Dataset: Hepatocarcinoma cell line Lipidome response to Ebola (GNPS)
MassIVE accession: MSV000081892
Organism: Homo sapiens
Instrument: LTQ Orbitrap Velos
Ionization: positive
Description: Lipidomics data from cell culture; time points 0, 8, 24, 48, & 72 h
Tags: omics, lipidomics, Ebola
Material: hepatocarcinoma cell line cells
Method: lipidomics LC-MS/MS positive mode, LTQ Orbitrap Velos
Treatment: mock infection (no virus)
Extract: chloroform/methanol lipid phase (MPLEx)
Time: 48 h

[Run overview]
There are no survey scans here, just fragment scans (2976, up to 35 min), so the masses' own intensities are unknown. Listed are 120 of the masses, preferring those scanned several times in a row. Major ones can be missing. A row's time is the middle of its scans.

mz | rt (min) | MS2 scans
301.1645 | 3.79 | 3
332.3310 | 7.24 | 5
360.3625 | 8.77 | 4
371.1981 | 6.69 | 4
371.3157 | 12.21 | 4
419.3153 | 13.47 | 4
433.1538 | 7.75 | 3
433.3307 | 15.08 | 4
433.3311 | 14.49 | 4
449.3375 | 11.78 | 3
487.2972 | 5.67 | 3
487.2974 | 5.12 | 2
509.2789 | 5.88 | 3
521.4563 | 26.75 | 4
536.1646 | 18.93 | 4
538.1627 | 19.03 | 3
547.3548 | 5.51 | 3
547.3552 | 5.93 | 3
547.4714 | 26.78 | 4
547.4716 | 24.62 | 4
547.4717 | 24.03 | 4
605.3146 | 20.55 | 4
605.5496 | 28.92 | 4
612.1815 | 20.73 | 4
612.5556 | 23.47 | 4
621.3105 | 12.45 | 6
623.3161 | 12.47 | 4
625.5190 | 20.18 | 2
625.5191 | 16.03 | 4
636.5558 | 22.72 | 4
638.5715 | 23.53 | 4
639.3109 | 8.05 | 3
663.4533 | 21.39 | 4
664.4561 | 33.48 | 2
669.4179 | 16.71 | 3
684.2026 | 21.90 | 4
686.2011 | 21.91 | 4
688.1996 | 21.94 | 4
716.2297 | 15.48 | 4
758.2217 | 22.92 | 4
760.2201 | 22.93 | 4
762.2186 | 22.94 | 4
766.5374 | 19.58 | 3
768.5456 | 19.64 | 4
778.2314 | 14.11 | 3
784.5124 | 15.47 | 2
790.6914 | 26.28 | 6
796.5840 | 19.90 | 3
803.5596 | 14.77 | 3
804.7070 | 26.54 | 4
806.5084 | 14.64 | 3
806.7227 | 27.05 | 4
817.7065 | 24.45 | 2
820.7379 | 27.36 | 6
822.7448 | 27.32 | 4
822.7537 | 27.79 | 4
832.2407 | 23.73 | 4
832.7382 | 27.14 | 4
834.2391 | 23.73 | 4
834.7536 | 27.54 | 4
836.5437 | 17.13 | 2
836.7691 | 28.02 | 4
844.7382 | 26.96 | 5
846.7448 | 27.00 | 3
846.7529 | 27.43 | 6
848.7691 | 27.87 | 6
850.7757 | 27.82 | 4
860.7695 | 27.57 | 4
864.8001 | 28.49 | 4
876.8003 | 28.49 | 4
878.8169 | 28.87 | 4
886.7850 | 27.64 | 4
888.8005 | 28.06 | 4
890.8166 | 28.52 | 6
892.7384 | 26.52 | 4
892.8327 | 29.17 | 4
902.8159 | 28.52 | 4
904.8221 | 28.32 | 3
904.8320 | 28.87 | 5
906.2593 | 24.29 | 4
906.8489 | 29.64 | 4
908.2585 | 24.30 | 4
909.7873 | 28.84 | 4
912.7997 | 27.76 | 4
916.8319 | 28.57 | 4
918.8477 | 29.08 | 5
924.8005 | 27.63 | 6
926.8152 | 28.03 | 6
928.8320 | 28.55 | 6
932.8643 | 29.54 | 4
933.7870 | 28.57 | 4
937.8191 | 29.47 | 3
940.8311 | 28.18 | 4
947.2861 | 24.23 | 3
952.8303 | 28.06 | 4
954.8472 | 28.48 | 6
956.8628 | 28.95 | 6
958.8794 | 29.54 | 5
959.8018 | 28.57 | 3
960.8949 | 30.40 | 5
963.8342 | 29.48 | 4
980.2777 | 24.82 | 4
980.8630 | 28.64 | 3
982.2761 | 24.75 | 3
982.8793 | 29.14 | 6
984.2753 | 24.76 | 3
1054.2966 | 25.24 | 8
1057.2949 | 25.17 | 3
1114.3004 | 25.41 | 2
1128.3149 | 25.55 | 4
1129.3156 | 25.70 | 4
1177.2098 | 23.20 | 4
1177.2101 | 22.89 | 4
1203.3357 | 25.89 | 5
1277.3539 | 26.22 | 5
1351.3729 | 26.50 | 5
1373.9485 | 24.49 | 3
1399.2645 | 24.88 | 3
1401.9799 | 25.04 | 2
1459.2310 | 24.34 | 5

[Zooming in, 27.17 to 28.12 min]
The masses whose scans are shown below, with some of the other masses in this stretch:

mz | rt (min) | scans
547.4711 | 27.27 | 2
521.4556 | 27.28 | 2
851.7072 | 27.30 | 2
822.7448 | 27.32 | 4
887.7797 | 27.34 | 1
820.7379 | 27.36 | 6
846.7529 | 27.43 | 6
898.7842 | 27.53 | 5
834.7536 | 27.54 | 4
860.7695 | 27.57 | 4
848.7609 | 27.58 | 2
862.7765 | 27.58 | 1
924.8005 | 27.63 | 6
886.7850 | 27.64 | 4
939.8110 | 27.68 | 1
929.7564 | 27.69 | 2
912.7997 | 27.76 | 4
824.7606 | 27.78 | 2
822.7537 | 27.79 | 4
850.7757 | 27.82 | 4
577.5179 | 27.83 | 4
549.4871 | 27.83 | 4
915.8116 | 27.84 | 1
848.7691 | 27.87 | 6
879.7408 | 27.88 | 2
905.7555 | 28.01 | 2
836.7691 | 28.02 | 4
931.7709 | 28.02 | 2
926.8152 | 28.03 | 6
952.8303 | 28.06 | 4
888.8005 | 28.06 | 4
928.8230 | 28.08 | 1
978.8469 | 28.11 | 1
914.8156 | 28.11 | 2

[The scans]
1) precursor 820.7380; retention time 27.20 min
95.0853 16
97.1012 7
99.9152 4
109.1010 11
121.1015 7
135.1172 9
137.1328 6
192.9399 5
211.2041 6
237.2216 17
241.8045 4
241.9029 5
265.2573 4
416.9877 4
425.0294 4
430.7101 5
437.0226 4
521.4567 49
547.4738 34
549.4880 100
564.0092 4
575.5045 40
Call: Lipid: TG 48:2 (C51H94O6, [M+NH4]+).
Peak assignments: m/z 95.0853 C7H11+; m/z 97.1012 C7H13+; m/z 109.1010 C8H13+; m/z 121.1015 C9H13+; m/z 135.1172 C10H15+; m/z 137.1328 C10H17+; m/z 237.2216 C16H29O+; m/z 521.4567 C33H61O4+; m/z 547.4738 C35H63O4+; m/z 549.4880 C35H65O4+; m/z 575.5045 C37H67O4+

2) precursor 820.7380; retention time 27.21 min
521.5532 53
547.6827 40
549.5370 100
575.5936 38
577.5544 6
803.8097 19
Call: Tentative composition C51H98NO6+.

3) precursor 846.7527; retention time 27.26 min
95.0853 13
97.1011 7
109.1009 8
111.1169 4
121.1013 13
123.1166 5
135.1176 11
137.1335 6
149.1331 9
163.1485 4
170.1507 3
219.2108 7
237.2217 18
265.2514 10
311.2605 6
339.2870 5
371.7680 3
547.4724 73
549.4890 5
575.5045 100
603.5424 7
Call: Level 3: TG 50:3 | C53H96O6 | [M+NH4]+.
Peak assignments: m/z 95.0853 C7H11+; m/z 97.1011 C7H13+; m/z 109.1009 C8H13+; m/z 121.1013 C9H13+; m/z 123.1166 C9H15+; m/z 135.1176 C10H15+; m/z 137.1335 C10H17+; m/z 149.1331 C11H17+; m/z 163.1485 C12H19+; m/z 219.2108 C16H27+; m/z 237.2217 C16H29O+; m/z 547.4724 C35H63O4+; m/z 549.4890 C35H65O4+; m/z 575.5045 C37H67O4+

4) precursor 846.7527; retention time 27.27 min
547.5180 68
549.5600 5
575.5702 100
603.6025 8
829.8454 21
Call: Tentative composition C53H100NO6+. A better scan would help confirm this. Much of the strong signal is not assigned to this ion.

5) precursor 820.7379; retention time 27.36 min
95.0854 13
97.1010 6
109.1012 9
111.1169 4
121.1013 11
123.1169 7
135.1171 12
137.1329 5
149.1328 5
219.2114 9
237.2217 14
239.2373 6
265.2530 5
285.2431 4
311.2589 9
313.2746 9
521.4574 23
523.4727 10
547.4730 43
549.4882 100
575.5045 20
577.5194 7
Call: Level 3: TG 48:2 | C51H94O6 | [M+NH4]+. Only the total of carbons and double bonds is known.
Peak assignments: m/z 95.0854 C7H11+; m/z 97.1010 C7H13+; m/z 109.1012 C8H13+; m/z 121.1013 C9H13+; m/z 123.1169 C9H15+; m/z 135.1171 C10H15+; m/z 137.1329 C10H17+; m/z 149.1328 C11H17+; m/z 219.2114 C16H27+; m/z 237.2217 C16H29O+; m/z 239.2373 C16H31O+; m/z 265.2530 C18H33O+; m/z 311.2589 C19H35O3+; m/z 313.2746 C19H37O3+; m/z 521.4574 C33H61O4+; m/z 523.4727 C33H63O4+; m/z 547.4730 C35H63O4+; m/z 549.4882 C35H65O4+; m/z 575.5045 C37H67O4+; m/z 577.5194 C37H69O4+

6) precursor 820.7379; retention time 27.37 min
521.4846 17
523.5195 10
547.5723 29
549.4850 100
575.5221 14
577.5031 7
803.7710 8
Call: Tentative composition C51H98NO6+. A better scan would help confirm this.

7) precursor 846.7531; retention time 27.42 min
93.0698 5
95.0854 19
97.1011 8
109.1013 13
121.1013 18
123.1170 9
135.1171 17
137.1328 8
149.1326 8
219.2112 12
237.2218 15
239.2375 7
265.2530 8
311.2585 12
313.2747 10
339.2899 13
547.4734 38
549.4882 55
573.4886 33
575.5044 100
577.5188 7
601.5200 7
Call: [M+NH4]+ of TG 50:3, C53H96O6 (rule-based lipid annotation).
Peak assignments: m/z 93.0698 C7H9+; m/z 95.0854 C7H11+; m/z 97.1011 C7H13+; m/z 109.1013 C8H13+; m/z 121.1013 C9H13+; m/z 123.1170 C9H15+; m/z 135.1171 C10H15+; m/z 137.1328 C10H17+; m/z 149.1326 C11H17+; m/z 219.2112 C16H27+; m/z 237.2218 C16H29O+; m/z 239.2375 C16H31O+; m/z 265.2530 C18H33O+; m/z 311.2585 C19H35O3+; m/z 313.2747 C19H37O3+; m/z 339.2899 C21H39O3+; m/z 547.4734 C35H63O4+; m/z 549.4882 C35H65O4+; m/z 573.4886 C37H65O4+; m/z 575.5044 C37H67O4+; m/z 577.5188 C37H69O4+; m/z 601.5200 C39H69O4+

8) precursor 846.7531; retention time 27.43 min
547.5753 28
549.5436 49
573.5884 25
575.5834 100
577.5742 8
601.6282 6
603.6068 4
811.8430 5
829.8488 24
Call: Tentative composition C53H100NO6+. A better scan would help confirm this.

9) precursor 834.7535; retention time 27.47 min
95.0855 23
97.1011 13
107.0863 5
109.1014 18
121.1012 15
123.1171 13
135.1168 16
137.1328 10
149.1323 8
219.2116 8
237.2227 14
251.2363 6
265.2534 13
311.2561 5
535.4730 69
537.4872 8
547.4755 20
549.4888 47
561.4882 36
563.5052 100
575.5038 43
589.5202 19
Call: triacylglycerol; TG 49:2; C52H96O6; [M+NH4]+.
Peak assignments: m/z 95.0855 C7H11+; m/z 97.1011 C7H13+; m/z 107.0863 C8H11+; m/z 109.1014 C8H13+; m/z 121.1012 C9H13+; m/z 123.1171 C9H15+; m/z 135.1168 C10H15+; m/z 137.1328 C10H17+; m/z 149.1323 C11H17+; m/z 219.2116 C16H27+; m/z 251.2363 C17H31O+; m/z 265.2534 C18H33O+; m/z 535.4730 C34H63O4+; m/z 537.4872 C34H65O4+; m/z 549.4888 C35H65O4+; m/z 561.4882 C36H65O4+; m/z 563.5052 C36H67O4+; m/z 575.5038 C37H67O4+; m/z 589.5202 C38H69O4+

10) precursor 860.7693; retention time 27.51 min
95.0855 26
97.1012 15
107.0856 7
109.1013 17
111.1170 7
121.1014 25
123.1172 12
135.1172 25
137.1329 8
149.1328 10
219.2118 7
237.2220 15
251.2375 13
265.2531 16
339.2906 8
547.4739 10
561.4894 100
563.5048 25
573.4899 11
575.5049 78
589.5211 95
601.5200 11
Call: Lipid: TG 51:3 (C54H98O6, [M+NH4]+). Only the total of carbons and double bonds is known.
Peak assignments: m/z 95.0855 C7H11+; m/z 97.1012 C7H13+; m/z 107.0856 C8H11+; m/z 109.1013 C8H13+; m/z 111.1170 C8H15+; m/z 121.1014 C9H13+; m/z 123.1172 C9H15+; m/z 135.1172 C10H15+; m/z 137.1329 C10H17+; m/z 149.1328 C11H17+; m/z 219.2118 C16H27+; m/z 237.2220 C16H29O+; m/z 251.2375 C17H31O+; m/z 265.2531 C18H33O+; m/z 339.2906 C21H39O3+; m/z 547.4739 C35H63O4+; m/z 561.4894 C36H65O4+; m/z 563.5048 C36H67O4+; m/z 573.4899 C37H65O4+; m/z 575.5049 C37H67O4+; m/z 589.5211 C38H69O4+; m/z 601.5200 C39H69O4+

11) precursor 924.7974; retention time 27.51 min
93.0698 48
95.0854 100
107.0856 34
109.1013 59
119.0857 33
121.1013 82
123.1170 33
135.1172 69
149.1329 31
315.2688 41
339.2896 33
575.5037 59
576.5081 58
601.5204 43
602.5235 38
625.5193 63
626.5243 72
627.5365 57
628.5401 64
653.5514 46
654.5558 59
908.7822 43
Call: Level 3: TG 56:6 | C59H102O6 | [M+NH4]+.
Peak assignments: m/z 93.0698 C7H9+; m/z 95.0854 C7H11+; m/z 107.0856 C8H11+; m/z 109.1013 C8H13+; m/z 119.0857 C9H11+; m/z 121.1013 C9H13+; m/z 123.1170 C9H15+; m/z 135.1172 C10H15+; m/z 149.1329 C11H17+; m/z 315.2688 C22H35O+; m/z 339.2896 C21H39O3+; m/z 575.5037 C37H67O4+; m/z 601.5204 C39H69O4+; m/z 625.5193 C41H69O4+; m/z 627.5365 C41H71O4+; m/z 653.5514 C43H73O4+; m/z 908.7822 C59H104O6+•

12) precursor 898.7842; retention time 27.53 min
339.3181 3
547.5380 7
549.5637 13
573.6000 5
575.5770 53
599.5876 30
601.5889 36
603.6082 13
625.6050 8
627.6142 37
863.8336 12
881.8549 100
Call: Tentative composition C57H104NO6+.

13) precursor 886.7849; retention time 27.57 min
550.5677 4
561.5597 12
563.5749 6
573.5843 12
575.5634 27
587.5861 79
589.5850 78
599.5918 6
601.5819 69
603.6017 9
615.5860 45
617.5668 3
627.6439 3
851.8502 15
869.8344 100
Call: Tentative composition C56H104NO6+.

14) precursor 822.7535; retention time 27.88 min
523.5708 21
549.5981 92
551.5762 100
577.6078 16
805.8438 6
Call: Tentative composition C51H100NO6+. A better scan would help confirm this.
Peak assignments: m/z 549.5981 C38H77O+; m/z 551.5762 C37H75O2+

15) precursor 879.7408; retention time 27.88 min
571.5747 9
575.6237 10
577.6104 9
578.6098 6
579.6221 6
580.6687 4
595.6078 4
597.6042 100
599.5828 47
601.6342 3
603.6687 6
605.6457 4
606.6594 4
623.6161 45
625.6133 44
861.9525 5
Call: The ion is C55H100NaO6+. A better scan would help confirm this.

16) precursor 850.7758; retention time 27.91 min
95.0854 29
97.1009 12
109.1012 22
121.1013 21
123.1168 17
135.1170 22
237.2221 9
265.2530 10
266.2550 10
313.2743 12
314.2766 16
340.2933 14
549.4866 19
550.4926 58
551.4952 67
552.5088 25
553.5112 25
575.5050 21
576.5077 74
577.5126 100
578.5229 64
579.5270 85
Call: The ion is C53H102NO6+. What was isolated is the M+2 isotope of that ion.

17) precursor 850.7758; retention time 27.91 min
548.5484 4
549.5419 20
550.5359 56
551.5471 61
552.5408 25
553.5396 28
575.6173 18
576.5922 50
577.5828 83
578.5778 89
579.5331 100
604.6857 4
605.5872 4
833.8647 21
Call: The ion is C53H102NO6+. What was isolated is the M+2 isotope of that ion.

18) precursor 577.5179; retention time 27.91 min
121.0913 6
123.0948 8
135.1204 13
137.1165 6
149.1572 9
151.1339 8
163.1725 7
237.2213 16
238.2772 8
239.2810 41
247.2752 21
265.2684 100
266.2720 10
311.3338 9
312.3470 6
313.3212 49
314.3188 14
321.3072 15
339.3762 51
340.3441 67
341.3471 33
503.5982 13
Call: The ion is C37H69O4+. A better scan would help confirm this. Much of the strong signal is not assigned to this ion.

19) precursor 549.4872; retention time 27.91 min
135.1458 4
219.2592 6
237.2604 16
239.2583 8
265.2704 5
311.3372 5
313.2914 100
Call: The ion is C35H65O4+. A better scan would help confirm this. Much of the strong signal is not assigned to this ion.

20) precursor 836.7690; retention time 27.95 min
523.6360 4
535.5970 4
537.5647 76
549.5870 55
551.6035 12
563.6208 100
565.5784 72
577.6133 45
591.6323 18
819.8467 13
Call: The ion is C52H102NO6+. A better scan would help confirm this.

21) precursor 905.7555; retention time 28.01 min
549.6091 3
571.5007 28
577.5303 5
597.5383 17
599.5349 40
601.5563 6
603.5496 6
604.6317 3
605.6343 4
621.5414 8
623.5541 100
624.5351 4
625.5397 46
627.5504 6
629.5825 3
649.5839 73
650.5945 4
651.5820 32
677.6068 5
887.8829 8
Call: The ion is C57H102NaO6+. A better scan would help confirm this.

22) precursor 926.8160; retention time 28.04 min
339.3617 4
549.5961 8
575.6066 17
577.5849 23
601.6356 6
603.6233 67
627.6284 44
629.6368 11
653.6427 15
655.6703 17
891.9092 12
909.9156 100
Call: Tentative composition C59H108NO6+. A better scan would help confirm this.

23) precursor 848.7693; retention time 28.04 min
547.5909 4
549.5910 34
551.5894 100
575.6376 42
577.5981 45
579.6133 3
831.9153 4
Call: Tentative composition C53H102NO6+. A better scan would help confirm this.

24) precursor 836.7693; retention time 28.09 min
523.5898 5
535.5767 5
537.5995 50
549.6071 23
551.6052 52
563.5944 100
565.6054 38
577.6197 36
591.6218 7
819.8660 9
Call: Tentative composition C52H102NO6+. A better scan would help confirm this.

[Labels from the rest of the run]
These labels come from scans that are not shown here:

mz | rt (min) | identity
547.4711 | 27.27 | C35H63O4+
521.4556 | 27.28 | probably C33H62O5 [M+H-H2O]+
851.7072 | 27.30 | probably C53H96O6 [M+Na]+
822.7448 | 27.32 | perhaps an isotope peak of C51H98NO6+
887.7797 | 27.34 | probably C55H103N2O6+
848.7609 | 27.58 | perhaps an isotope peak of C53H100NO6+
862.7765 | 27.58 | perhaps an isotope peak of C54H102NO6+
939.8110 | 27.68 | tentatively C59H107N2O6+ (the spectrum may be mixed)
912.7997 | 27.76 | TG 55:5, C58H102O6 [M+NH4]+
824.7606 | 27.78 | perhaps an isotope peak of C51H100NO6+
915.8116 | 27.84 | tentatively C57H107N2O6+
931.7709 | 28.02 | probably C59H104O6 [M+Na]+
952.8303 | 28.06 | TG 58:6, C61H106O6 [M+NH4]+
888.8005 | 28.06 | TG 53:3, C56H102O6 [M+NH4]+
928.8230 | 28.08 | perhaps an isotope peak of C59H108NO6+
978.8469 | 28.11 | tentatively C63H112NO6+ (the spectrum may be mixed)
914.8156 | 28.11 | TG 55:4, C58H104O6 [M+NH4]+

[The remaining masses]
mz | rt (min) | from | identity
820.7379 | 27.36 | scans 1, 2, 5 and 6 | TG 48:2, C51H94O6 [M+NH4]+
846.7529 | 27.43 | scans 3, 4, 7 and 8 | TG 50:3, C53H96O6 [M+NH4]+
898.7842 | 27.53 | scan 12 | tentatively C57H104NO6+
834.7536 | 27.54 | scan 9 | TG 49:2, C52H96O6 [M+NH4]+
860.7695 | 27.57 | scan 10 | TG 51:3, C54H98O6 [M+NH4]+
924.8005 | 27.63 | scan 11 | TG 56:6, C59H102O6 [M+NH4]+
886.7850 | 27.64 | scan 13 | tentatively C56H104NO6+
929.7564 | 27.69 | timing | probably [M+Na]+ of the molecule that gives 924.8005 (TG 56:6)
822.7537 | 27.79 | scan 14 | tentatively C51H100NO6+
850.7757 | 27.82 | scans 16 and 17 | perhaps an isotope peak of C53H102NO6+
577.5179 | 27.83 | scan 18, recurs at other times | probably C37H69O4+ (the spectrum may be mixed) (perhaps background, or a peak's tail)
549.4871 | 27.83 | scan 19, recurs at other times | probably C35H65O4+ (the spectrum may be mixed) (perhaps background, or a peak's tail)
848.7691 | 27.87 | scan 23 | tentatively C53H102NO6+
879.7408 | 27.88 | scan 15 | probably C55H100NaO6+
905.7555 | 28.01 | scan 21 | probably C57H102NaO6+
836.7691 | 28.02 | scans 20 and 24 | probably C52H102NO6+
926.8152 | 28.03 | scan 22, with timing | probably [M+NH4]+ of the molecule that gives 931.7709 (C59H104O6)

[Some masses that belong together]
- At 27.63 min, 2 masses probably come from one molecule, TG 56:6 (C59H102O6): 924.8005 [M+NH4]+ and 929.7564 [M+Na]+.
- At 28.02 min, 2 masses probably come from one molecule, C59H104O6: 931.7709 [M+Na]+ and 926.8152 [M+NH4]+.